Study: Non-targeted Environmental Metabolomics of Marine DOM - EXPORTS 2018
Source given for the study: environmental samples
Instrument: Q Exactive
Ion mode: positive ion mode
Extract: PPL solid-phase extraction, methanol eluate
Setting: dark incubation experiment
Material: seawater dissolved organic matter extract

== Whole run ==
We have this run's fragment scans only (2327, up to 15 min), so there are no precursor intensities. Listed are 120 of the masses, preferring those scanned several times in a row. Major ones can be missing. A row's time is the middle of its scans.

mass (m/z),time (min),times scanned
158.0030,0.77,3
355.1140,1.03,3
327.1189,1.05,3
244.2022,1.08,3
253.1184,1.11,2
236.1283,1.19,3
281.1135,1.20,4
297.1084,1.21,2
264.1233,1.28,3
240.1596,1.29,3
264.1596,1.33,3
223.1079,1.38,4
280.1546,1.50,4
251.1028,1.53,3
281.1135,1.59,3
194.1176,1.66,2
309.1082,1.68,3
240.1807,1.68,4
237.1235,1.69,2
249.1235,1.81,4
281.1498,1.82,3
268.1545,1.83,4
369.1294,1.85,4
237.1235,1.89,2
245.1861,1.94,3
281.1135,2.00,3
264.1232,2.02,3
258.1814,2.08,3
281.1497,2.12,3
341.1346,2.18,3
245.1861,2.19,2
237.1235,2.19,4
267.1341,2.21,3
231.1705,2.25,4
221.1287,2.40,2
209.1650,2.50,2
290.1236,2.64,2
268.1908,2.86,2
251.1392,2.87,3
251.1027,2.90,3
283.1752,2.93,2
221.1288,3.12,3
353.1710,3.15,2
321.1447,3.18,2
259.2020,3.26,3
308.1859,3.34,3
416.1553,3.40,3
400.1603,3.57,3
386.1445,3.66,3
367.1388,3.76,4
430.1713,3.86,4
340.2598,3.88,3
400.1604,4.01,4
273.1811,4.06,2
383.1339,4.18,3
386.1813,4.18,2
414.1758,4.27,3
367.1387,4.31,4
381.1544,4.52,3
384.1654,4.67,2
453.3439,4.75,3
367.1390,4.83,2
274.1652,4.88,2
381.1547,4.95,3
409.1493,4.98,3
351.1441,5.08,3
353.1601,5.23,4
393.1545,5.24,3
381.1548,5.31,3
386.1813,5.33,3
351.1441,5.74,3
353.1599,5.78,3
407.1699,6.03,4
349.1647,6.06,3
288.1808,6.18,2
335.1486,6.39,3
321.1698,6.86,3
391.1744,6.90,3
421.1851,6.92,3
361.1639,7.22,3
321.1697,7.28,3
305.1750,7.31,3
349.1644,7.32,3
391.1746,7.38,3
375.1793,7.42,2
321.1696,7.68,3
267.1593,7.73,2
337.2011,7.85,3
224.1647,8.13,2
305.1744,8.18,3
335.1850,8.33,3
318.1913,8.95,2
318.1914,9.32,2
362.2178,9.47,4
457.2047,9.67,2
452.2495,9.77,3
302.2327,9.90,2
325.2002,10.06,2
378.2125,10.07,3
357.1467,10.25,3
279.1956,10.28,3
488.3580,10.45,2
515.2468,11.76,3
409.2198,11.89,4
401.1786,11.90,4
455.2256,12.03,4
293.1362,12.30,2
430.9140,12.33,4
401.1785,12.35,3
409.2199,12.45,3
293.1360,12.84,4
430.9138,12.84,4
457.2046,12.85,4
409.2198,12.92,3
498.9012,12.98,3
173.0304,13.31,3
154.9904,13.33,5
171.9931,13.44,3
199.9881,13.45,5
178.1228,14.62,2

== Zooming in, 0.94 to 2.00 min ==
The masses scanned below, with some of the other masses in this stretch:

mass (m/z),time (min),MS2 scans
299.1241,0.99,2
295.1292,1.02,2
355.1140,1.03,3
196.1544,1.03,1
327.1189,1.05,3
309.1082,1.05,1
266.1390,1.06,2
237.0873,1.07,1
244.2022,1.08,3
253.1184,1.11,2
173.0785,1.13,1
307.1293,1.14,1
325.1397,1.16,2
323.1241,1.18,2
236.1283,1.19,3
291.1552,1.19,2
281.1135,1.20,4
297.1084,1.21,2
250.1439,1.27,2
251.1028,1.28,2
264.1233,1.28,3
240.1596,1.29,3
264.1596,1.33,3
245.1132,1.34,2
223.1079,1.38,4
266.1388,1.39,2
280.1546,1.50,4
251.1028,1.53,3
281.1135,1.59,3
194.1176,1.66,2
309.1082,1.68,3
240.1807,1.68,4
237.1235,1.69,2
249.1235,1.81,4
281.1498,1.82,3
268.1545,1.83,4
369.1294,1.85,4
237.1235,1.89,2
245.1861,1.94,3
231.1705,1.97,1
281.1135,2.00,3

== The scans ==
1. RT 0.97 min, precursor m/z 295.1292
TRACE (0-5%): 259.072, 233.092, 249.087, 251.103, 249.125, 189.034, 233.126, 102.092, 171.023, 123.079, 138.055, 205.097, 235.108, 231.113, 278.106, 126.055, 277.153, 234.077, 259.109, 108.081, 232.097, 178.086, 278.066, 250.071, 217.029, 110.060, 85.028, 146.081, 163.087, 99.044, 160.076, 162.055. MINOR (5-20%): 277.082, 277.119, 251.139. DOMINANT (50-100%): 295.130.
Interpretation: Composition C14H19N2O5+; not identified further.
Peak assignments: 295.130 = C14H19N2O5+ (precursor) | 277.119 = C14H17N2O4+ loss of H2O | 259.109 = C14H15N2O3+ loss of 2 H2O | 251.139 = C13H19N2O3+ loss of CO2 | 251.103 = C12H15N2O4+ loss of C2H4O | 250.071 = C12H12NO5+ loss of C2H7N | 249.125 = C13H17N2O3+ loss of CH2O2 | 249.087 = C12H13N2O4+ loss of C2H6O | 235.108 = C12H15N2O3+ loss of C2H4O2 | 234.077 = C12H12NO4+ loss of C2H7NO | 233.092 = C12H13N2O3+ loss of C2H6O2 | 232.097 = C13H14NO3+ loss of CH5NO2 | 231.113 = C13H15N2O2+ loss of CH2O2 + H2O | 205.097 = C11H13N2O2+ loss of C3H6O3 | 178.086 = C10H12NO2+ loss of C4H7NO3 | 163.087 = C9H11N2O+ loss of C5H8O4 | 162.055 = C9H8NO2+ loss of C5H11NO3 | 160.076 = C10H10NO+ loss of C4H9NO4 | 146.081 = C6H12NO3+ loss of C8H7NO2 | 138.055 = C7H8NO2+ loss of C7H11NO3 | 126.055 = C6H8NO2+ loss of C8H11NO3 | 110.060 = C6H8NO+ loss of C8H11NO4 | 108.081 = C7H10N+ loss of C7H9NO5 | 102.092 = C5H12NO+ loss of C9H7NO4 | 99.044 = C5H7O2+ loss of C9H12N2O3 | 85.028 = C4H5O2+

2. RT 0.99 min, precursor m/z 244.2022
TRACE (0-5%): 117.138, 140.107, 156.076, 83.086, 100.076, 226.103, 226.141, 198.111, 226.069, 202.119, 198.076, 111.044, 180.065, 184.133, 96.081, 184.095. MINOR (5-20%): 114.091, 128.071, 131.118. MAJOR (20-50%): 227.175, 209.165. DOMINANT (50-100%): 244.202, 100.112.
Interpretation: [M+H]+ of C12H25N3O2; best candidate, uncertain: N'-(6-aminohexyl)hexanediamide, NCCCCCCNC(=O)CCCCC(N)=O.
Possible structures for C12H25N3O2 [M+H]+ (probability): N'-(6-aminohexyl)hexanediamide, NCCCCCCNC(=O)CCCCC(N)=O (50%) | something else (50%)
Peak assignments: 244.202 = C12H26N3O2+ (precursor) | 227.175 = C12H23N2O2+ loss of NH3 | 209.165 = C12H21N2O+ loss of H2O + NH3 | 140.107 = C8H14NO+ loss of C4H12N2O | 131.118 = C6H15N2O+ loss of C6H11NO | 128.071 = C6H10NO2+ loss of C6H16N2 | 117.138 = C6H17N2+ loss of C6H9NO2 | 114.091 = C6H12NO+ loss of C6H14N2O | 100.112 = C6H14N+ loss of C6H12N2O2

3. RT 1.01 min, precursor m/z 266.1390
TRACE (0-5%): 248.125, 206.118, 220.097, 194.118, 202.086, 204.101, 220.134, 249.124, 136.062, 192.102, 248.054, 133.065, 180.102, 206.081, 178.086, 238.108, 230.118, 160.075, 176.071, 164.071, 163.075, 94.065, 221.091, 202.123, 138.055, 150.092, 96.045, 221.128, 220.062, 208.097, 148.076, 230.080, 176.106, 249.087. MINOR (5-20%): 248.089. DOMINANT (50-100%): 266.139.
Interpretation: Composition C14H20NO4+; not identified further.
Peak assignments: 266.139 = C14H20NO4+ (precursor) | 238.108 = C12H16NO4+ loss of C2H4 | 230.118 = C14H16NO2+ loss of 2 H2O | 220.134 = C13H18NO2+ loss of CH2O2 | 220.097 = C12H14NO3+ loss of C2H6O | 208.097 = C11H14NO3+ loss of C3H6O | 206.118 = C12H16NO2+ loss of C2H4O2 | 206.081 = C11H12NO3+ loss of C3H8O | 202.123 = C13H16NO+ loss of CH2O2 + H2O | 202.086 = C12H12NO2+ | 194.118 = C11H16NO2+ loss of C3H4O2 | 192.102 = C11H14NO2+ loss of C3H6O2 | 180.102 = C10H14NO2+ loss of C4H6O2 | 178.086 = C10H12NO2+ loss of C4H8O2 | 176.106 = C11H14NO+ loss of C3H6O3 | 176.071 = C10H10NO2+ loss of C4H10O2 | 164.071 = C9H10NO2+ loss of C5H10O2 | 163.075 = C10H11O2+ loss of C4H9NO2 | 160.075 = C10H10NO+ loss of C4H10O3 | 150.092 = C9H12NO+ loss of C5H8O3 | 148.076 = C9H10NO+ loss of C5H10O3 | 138.055 = C7H8NO2+ loss of C7H12O2 | 133.065 = C9H9O+ loss of C5H11NO3 | 96.045 = C5H6NO+ loss of C9H14O3 | 94.065 = C6H8N+ loss of C8H12O4

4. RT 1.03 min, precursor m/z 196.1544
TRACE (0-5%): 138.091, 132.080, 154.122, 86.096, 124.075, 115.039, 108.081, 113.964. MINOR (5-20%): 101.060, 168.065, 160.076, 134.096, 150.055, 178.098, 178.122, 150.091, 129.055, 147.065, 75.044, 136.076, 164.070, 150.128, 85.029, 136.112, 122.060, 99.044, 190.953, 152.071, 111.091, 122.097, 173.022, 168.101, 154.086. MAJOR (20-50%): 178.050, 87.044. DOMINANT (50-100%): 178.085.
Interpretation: Best ion formula, uncertain: C8H22NO4+. This spectrum alone may not be enough to confirm it.

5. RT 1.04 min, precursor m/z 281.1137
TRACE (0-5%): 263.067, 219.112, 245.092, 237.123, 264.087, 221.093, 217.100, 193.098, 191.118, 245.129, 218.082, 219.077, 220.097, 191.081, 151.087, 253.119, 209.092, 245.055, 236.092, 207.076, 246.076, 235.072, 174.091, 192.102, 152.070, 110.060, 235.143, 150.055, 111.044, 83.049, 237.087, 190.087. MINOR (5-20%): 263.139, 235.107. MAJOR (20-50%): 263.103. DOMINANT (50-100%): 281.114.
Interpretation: Composition C13H17N2O5+; not identified further. A better scan would help confirm this.
Peak assignments: 281.114 = C13H17N2O5+ (precursor) | 264.087 = C13H14NO5+ loss of NH3 | 263.103 = C13H15N2O4+ loss of H2O | 253.119 = C12H17N2O4+ loss of CO | 246.076 = C13H12NO4+ loss of H2O + NH3 | 245.092 = C13H13N2O3+ loss of 2 H2O | 237.123 = C12H17N2O3+ loss of CO2 | 237.087 = C11H13N2O4+ loss of C2H4O | 236.092 = C12H14NO4+ loss of CH3NO | 235.107 = C12H15N2O3+ loss of CH2O2 | 235.072 = C11H11N2O4+ loss of C2H6O | 221.093 = C11H13N2O3+ loss of C2H4O2 | 220.097 = C12H14NO3+ loss of CH3NO2 | 219.112 = C12H15N2O2+ loss of CH2O3 | 219.077 = C11H11N2O3+ loss of C2H6O2 | 218.082 = C12H12NO3+ loss of CH5NO2 | 209.092 = C10H13N2O3+ loss of C3H4O2 | 207.076 = C10H11N2O3+ loss of C3H6O2 | 193.098 = C10H13N2O2+ loss of C3H4O3 | 192.102 = C11H14NO2+ loss of C2H3NO3 | 191.118 = C11H15N2O+ loss of C2H2O4 | 191.081 = C10H11N2O2+ loss of C3H6O3 | 190.087 = C11H12NO2+ loss of C2H5NO3 | 174.091 = C11H12NO+ loss of C2H5NO4 | 152.070 = C8H10NO2+ loss of C5H7NO3 | 151.087 = C8H11N2O+ loss of C5H6O4 | 150.055 = C8H8NO2+ loss of C5H9NO3 | 111.044 = C6H7O2+ loss of C7H10N2O3 | 110.060 = C6H8NO+ loss of C7H9NO4 | 83.049 = C5H7O+ loss of C8H10N2O4

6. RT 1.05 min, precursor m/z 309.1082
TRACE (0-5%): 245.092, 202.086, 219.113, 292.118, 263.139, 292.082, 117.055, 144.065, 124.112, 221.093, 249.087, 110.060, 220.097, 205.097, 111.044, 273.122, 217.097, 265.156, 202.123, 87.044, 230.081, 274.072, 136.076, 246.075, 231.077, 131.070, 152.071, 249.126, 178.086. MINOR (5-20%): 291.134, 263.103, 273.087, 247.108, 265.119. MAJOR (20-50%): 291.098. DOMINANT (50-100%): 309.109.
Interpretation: Composition C14H17N2O6+; not identified further.
Possible structures (probability): Indicaxanthin, O=C([O-])C1=CC(=CC=[N+]2CCCC2C(=O)O)CC(C(=O)O)N1 as [M+H]+ (20%) | O=C(O)C1=NC(C(=O)O)CC(C=CNC(CCCO)C(=O)O)=C1 as [M+H-H2O]+ (4%) | something else (76%)
Peak assignments: 309.109 = C14H17N2O6+ (precursor) | 292.082 = C14H14NO6+ loss of NH3 | 291.098 = C14H15N2O5+ loss of H2O | 274.072 = C14H12NO5+ loss of H2O + NH3 | 273.087 = C14H13N2O4+ loss of 2 H2O | 265.119 = C13H17N2O4+ loss of CO2 | 263.103 = C13H15N2O4+ loss of CH2O2 | 249.087 = C12H13N2O4+ loss of C2H4O2 | 247.108 = C13H15N2O3+ loss of CH2O3 | 245.092 = C13H13N2O3+ loss of CH2O2 + H2O | 231.077 = C12H11N2O3+ loss of C2H6O3 | 230.081 = C13H12NO3+ loss of CH5NO3 | 221.093 = C11H13N2O3+ loss of C3H4O3 | 220.097 = C12H14NO3+ loss of C2H3NO3 | 219.113 = C12H15N2O2+ loss of C2H2O4 | 217.097 = C12H13N2O2+ loss of C2H4O4 | 205.097 = C11H13N2O2+ loss of C3H4O4 | 202.123 = C13H16NO+ loss of CHNO5 | 202.086 = C12H12NO2+ loss of C2H5NO4 | 178.086 = C10H12NO2+ loss of C4H5NO4 | 152.071 = C8H10NO2+ loss of C6H7NO4 | 144.065 = C6H10NO3+ loss of C8H7NO3 | 136.076 = C8H10NO+ loss of C6H7NO5 | 131.070 = C6H11O3+ loss of C8H6N2O3 | 124.112 = C8H14N+ loss of C6H3NO6 | 117.055 = C5H9O3+ loss of C9H8N2O3 | 111.044 = C6H7O2+ loss of C8H10N2O4 | 110.060 = C6H8NO+ loss of C8H9NO5 | 87.044 = C4H7O2+

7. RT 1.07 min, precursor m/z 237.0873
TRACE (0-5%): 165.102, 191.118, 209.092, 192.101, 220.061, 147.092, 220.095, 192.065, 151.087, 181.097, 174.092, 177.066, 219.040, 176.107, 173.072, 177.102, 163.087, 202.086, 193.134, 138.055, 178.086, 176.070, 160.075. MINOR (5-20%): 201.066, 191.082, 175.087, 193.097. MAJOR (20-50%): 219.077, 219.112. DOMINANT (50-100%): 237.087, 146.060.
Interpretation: Likely formula C11H12N2O4 ([M+H]+, ion C11H13N2O4+). A better scan would help confirm this.
Peak assignments: 237.087 = C11H13N2O4+ (precursor) | 220.061 = C11H10NO4+ loss of NH3 | 219.077 = C11H11N2O3+ loss of H2O | 209.092 = C10H13N2O3+ loss of CO | 201.066 = C11H9N2O2+ loss of 2 H2O | 193.097 = C10H13N2O2+ loss of CO2 | 191.082 = C10H11N2O2+ loss of CH2O2 | 175.087 = C10H11N2O+ loss of CH2O3 | 165.102 = C9H13N2O+ loss of C2O3 | 147.092 = C9H11N2+ loss of C2H2O4 | 146.060 = C9H8NO+ loss of C2H5NO3

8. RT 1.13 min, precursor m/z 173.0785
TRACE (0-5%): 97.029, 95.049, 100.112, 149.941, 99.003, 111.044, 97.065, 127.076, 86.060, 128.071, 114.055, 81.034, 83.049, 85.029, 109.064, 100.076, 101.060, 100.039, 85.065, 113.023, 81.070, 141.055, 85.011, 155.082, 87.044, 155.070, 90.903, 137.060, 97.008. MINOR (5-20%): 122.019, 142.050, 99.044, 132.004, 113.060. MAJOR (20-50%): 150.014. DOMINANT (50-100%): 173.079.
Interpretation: Best ion formula, uncertain: C6H14NaO4+.

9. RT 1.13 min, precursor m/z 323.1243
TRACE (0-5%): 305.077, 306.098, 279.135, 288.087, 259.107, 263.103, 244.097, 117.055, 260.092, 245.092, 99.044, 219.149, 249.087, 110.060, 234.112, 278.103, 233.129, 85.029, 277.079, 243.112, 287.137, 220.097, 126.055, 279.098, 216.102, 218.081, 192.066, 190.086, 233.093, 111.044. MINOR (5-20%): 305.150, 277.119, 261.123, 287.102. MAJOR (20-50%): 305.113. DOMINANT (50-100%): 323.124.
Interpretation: Composition C15H19N2O6+; not identified further.
Peak assignments: 323.124 = C15H19N2O6+ (precursor) | 306.098 = C15H16NO6+ loss of NH3 | 305.113 = C15H17N2O5+ loss of H2O | 288.087 = C15H14NO5+ loss of H2O + NH3 | 287.102 = C15H15N2O4+ loss of 2 H2O | 279.135 = C14H19N2O4+ loss of CO2 | 279.098 = C13H15N2O5+ loss of C2H4O | 278.103 = C14H16NO5+ loss of CH3NO | 277.119 = C14H17N2O4+ loss of CH2O2 | 263.103 = C13H15N2O4+ loss of C2H4O2 | 261.123 = C14H17N2O3+ loss of CH2O3 | 260.092 = C14H14NO4+ loss of CH5NO2 | 249.087 = C12H13N2O4+ loss of C3H6O2 | 245.092 = C13H13N2O3+ loss of C2H6O3 | 244.097 = C14H14NO3+ loss of CH5NO3 | 243.112 = C14H15N2O2+ loss of CH4O4 | 234.112 = C13H16NO3+ loss of C2H3NO3 | 233.129 = C13H17N2O2+ loss of C2H2O4 | 233.093 = C12H13N2O3+ loss of C3H6O3 | 220.097 = C12H14NO3+ loss of C3H5NO3 | 218.081 = C12H12NO3+ loss of C3H7NO3 | 216.102 = C13H14NO2+ loss of C2H5NO4 | 192.066 = C10H10NO3+ loss of C5H9NO3 | 190.086 = C11H12NO2+ loss of C4H7NO4 | 126.055 = C6H8NO2+ loss of C9H11NO4 | 117.055 = C5H9O3+ | 111.044 = C6H7O2+ | 110.060 = C6H8NO+ | 99.044 = C5H7O2+ | 85.029 = C4H5O2+

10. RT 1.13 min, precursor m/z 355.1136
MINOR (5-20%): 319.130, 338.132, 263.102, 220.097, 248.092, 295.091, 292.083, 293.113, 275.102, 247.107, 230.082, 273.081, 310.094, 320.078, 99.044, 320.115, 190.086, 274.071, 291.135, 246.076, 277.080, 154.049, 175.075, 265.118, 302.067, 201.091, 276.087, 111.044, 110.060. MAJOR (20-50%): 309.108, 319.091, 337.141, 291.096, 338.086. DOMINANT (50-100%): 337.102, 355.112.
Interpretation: Likely formula C15H18N2O8 ([M+H]+, ion C15H19N2O8+).

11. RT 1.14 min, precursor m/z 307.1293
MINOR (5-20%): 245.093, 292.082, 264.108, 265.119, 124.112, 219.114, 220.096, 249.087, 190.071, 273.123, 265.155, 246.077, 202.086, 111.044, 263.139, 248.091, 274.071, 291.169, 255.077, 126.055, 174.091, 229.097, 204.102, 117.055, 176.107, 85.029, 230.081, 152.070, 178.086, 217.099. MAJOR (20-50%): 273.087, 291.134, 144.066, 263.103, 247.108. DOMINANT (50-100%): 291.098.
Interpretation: Composition C15H19N2O5+; not identified further. A better scan would help confirm this.
Peak assignments: 291.098 = C14H15N2O5+ loss of CH4 | 273.087 = C14H13N2O4+ | 265.119 = C13H17N2O4+ loss of C2H2O | 263.139 = C14H19N2O3+ loss of CO2 | 263.103 = C13H15N2O4+ loss of C2H4O | 255.077 = C14H11N2O3+ | 249.087 = C12H13N2O4+ loss of C3H6O | 248.091 = C13H14NO4+ loss of C2H5NO | 247.108 = C13H15N2O3+ loss of C2H4O2 | 246.077 = C13H12NO4+ loss of C2H7NO | 230.081 = C13H12NO3+ loss of C2H7NO2 | 229.097 = C13H13N2O2+ loss of C2H6O3 | 220.096 = C12H14NO3+ loss of C3H5NO2 | 219.114 = C12H15N2O2+ loss of C3H4O3 | 204.102 = C12H14NO2+ loss of C3H5NO3 | 202.086 = C12H12NO2+ loss of C3H7NO3 | 190.071 = C7H12NO5+ loss of C8H7N | 178.086 = C10H12NO2+ loss of C5H7NO3 | 176.107 = C11H14NO+ loss of C4H5NO4 | 174.091 = C11H12NO+ loss of C4H7NO4 | 152.070 = C8H10NO2+ loss of C7H9NO3 | 144.066 = C6H10NO3+ loss of C9H9NO2 | 126.055 = C6H8NO2+ loss of C9H11NO3 | 124.112 = C8H14N+ loss of C7H5NO5 | 117.055 = C5H9O3+ loss of C10H10N2O2 | 111.044 = C6H7O2+ loss of C9H12N2O3 | 85.029 = C4H5O2+

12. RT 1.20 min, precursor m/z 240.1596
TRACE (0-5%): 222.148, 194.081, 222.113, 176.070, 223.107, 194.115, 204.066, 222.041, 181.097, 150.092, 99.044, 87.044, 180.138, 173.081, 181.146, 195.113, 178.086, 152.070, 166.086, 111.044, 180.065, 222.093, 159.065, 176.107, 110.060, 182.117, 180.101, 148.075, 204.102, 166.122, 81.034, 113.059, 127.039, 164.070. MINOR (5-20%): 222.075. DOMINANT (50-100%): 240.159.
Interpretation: Best ion formula, uncertain: C13H22NO3+. A better scan would help confirm this.

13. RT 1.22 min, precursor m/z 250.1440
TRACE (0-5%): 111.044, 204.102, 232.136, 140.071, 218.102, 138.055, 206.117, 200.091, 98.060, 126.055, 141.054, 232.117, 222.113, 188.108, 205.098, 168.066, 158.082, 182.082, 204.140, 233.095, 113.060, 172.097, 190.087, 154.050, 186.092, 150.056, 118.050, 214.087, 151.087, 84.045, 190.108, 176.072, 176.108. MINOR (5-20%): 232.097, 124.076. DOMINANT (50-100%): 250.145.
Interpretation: Composition C14H20NO3+; not identified further.
Peak assignments: 250.145 = C14H20NO3+ (precursor) | 222.113 = C12H16NO3+ loss of C2H4 | 204.102 = C12H14NO2+ loss of C2H6O | 190.087 = C11H12NO2+ loss of C3H8O | 188.108 = C12H14NO+ loss of C2H6O2 | 186.092 = C12H12NO+ | 182.082 = C9H12NO3+ loss of C5H8 | 176.108 = C11H14NO+ loss of C3H6O2 | 172.097 = C8H14NO3+ loss of C6H6 | 168.066 = C8H10NO3+ loss of C6H10 | 158.082 = C7H12NO3+ loss of C7H8 | 154.050 = C7H8NO3+ loss of C7H12 | 150.056 = C8H8NO2+ loss of C6H12O | 141.054 = C7H9O3+ loss of C7H11N | 140.071 = C7H10NO2+ loss of C7H10O | 138.055 = C7H8NO2+ loss of C7H12O | 126.055 = C6H8NO2+ loss of C8H12O | 124.076 = C7H10NO+ loss of C7H10O2 | 118.050 = C4H8NO3+ loss of C10H12 | 113.060 = C6H9O2+ loss of C8H11NO | 111.044 = C6H7O2+ loss of C8H13NO | 98.060 = C5H8NO+ loss of C9H12O2 | 84.045 = C4H6NO+ loss of C10H14O2

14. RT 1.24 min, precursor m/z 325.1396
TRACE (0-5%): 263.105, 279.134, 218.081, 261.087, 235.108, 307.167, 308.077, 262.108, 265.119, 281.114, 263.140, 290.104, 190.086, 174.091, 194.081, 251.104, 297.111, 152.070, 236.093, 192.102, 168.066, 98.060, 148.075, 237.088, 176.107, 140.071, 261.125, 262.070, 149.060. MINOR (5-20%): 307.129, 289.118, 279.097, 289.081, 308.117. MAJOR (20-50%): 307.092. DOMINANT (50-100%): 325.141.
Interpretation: Likely formula C15H20N2O6 ([M+H]+, ion C15H21N2O6+).
Peak assignments: 325.141 = C15H21N2O6+ (precursor) | 307.129 = C15H19N2O5+ loss of H2O | 289.118 = C15H17N2O4+ loss of 2 H2O | 281.114 = C13H17N2O5+ loss of C2H4O | 279.134 = C14H19N2O4+ loss of CH2O2 | 279.097 = C13H15N2O5+ loss of C2H6O | 265.119 = C13H17N2O4+ loss of C2H4O2 | 263.140 = C14H19N2O3+ loss of CH2O3 | 262.108 = C14H16NO4+ loss of CH5NO2 | 262.070 = C13H12NO5+ | 261.125 = C14H17N2O3+ loss of CH2O2 + H2O | 261.087 = C13H13N2O4+ | 251.104 = C12H15N2O4+ loss of C3H6O2 | 237.088 = C11H13N2O4+ loss of C4H8O2 | 235.108 = C12H15N2O3+ loss of C3H6O3 | 218.081 = C12H12NO3+ loss of C3H9NO3 | 194.081 = C10H12NO3+ loss of C5H9NO3 | 192.102 = C11H14NO2+ loss of C4H7NO4 | 190.086 = C11H12NO2+ loss of C4H9NO4 | 176.107 = C11H14NO+ loss of C4H7NO5 | 174.091 = C11H12NO+ loss of C4H9NO5 | 168.066 = C8H10NO3+ loss of C7H11NO3 | 152.070 = C8H10NO2+ loss of C7H11NO4 | 149.060 = C9H9O2+ loss of C6H12N2O4 | 148.075 = C9H10NO+ loss of C6H11NO5 | 140.071 = C7H10NO2+ loss of C8H11NO4 | 98.060 = C5H8NO+

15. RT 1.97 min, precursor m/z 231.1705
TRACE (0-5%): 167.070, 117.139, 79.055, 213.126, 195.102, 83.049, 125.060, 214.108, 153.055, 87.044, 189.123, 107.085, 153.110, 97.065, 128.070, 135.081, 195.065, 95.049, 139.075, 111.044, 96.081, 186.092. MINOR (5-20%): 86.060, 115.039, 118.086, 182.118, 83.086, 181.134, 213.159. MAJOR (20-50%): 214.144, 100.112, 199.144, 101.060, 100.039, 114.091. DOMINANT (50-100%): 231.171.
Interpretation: [M+H]+ of C11H22N2O3; best candidate, uncertain: methyl 4-(6-aminohexylamino)-4-oxobutanoate, COC(=O)CCC(=O)NCCCCCCN. Class: Fatty Acyls.
Possible structures for C11H22N2O3 [M+H]+ (probability): methyl 4-(6-aminohexylamino)-4-oxobutanoate, COC(=O)CCC(=O)NCCCCCCN (53%) | 5-(6-aminohexylamino)-5-oxopentanoic acid, NCCCCCCNC(=O)CCCC(=O)O (6%) | something else (41%)
Peak assignments: 231.171 = C11H23N2O3+ (precursor) | 214.144 = C11H20NO3+ loss of NH3 | 213.159 = C11H21N2O2+ loss of H2O | 199.144 = C10H19N2O2+ loss of CH4O | 189.123 = C8H17N2O3+ loss of C3H6 | 182.118 = C10H16NO2+ | 181.134 = C10H17N2O+ | 139.075 = C8H11O2+ | 135.081 = C9H11O+ | 128.070 = C6H10NO2+ loss of C5H13NO | 125.060 = C7H9O2+ | 118.086 = C5H12NO2+ loss of C6H11NO | 117.139 = C6H17N2+ loss of C5H6O3 | 115.039 = C5H7O3+ loss of C6H16N2 | 114.091 = C6H12NO+ loss of C5H11NO2 | 111.044 = C6H7O2+ | 107.085 = C8H11+ | 101.060 = C5H9O2+ loss of C6H14N2O | 100.112 = C6H14N+ loss of C5H9NO3 | 100.039 = C4H6NO2+ loss of C7H17NO | 97.065 = C6H9O+ loss of C5H14N2O2 | 96.081 = C6H10N+ loss of C5H13NO3 | 95.049 = C6H7O+ | 87.044 = C4H7O2+ loss of C7H16N2O | 86.060 = C4H8NO+ loss of C7H15NO2 | 83.086 = C6H11+ loss of C5H12N2O3 | 83.049 = C5H7O+ loss of C6H16N2O2 | 79.055 = C6H7+

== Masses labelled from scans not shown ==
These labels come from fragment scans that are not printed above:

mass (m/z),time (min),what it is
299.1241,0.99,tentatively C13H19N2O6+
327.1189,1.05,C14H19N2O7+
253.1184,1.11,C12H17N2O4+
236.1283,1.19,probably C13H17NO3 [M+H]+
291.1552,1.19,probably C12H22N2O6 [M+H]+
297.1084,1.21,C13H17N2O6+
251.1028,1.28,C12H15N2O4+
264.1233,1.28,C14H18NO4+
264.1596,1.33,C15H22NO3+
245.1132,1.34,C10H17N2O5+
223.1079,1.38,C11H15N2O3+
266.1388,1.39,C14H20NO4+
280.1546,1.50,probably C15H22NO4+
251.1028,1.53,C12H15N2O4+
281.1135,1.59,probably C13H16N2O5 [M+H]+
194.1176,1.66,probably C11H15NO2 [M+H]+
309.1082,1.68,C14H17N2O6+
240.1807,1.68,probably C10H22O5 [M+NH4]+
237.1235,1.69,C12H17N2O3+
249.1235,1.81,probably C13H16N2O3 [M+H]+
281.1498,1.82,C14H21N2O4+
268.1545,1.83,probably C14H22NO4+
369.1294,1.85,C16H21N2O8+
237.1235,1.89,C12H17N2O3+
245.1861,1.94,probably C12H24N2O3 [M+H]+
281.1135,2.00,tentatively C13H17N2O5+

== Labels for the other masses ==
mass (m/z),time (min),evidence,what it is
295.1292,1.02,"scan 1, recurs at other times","C14H19N2O5+ (perhaps background, or a peak's tail)"
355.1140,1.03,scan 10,probably C15H18N2O8 [M+H]+
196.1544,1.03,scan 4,tentatively C8H22NO4+
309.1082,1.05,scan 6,C14H17N2O6+
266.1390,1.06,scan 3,C14H20NO4+
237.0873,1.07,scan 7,probably C11H12N2O4 [M+H]+
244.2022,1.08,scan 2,"tentatively N'-(6-aminohexyl)hexanediamide, C12H25N3O2 [M+H]+, usually a lab contaminant"
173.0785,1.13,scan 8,tentatively C6H14NaO4+
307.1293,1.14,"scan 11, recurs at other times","probably C15H19N2O5+ (perhaps background, or a peak's tail)"
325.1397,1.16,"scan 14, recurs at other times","probably C15H20N2O6 [M+H]+ (perhaps background, or a peak's tail)"
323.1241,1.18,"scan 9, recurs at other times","C15H19N2O6+ (perhaps background, or a peak's tail)"
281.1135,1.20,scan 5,probably C13H17N2O5+
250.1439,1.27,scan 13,C14H20NO3+
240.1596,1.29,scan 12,tentatively C13H22NO3+
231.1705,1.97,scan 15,"tentatively methyl 4-(6-aminohexylamino)-4-oxobutanoate, C11H22N2O3 [M+H]+, usually a lab contaminant"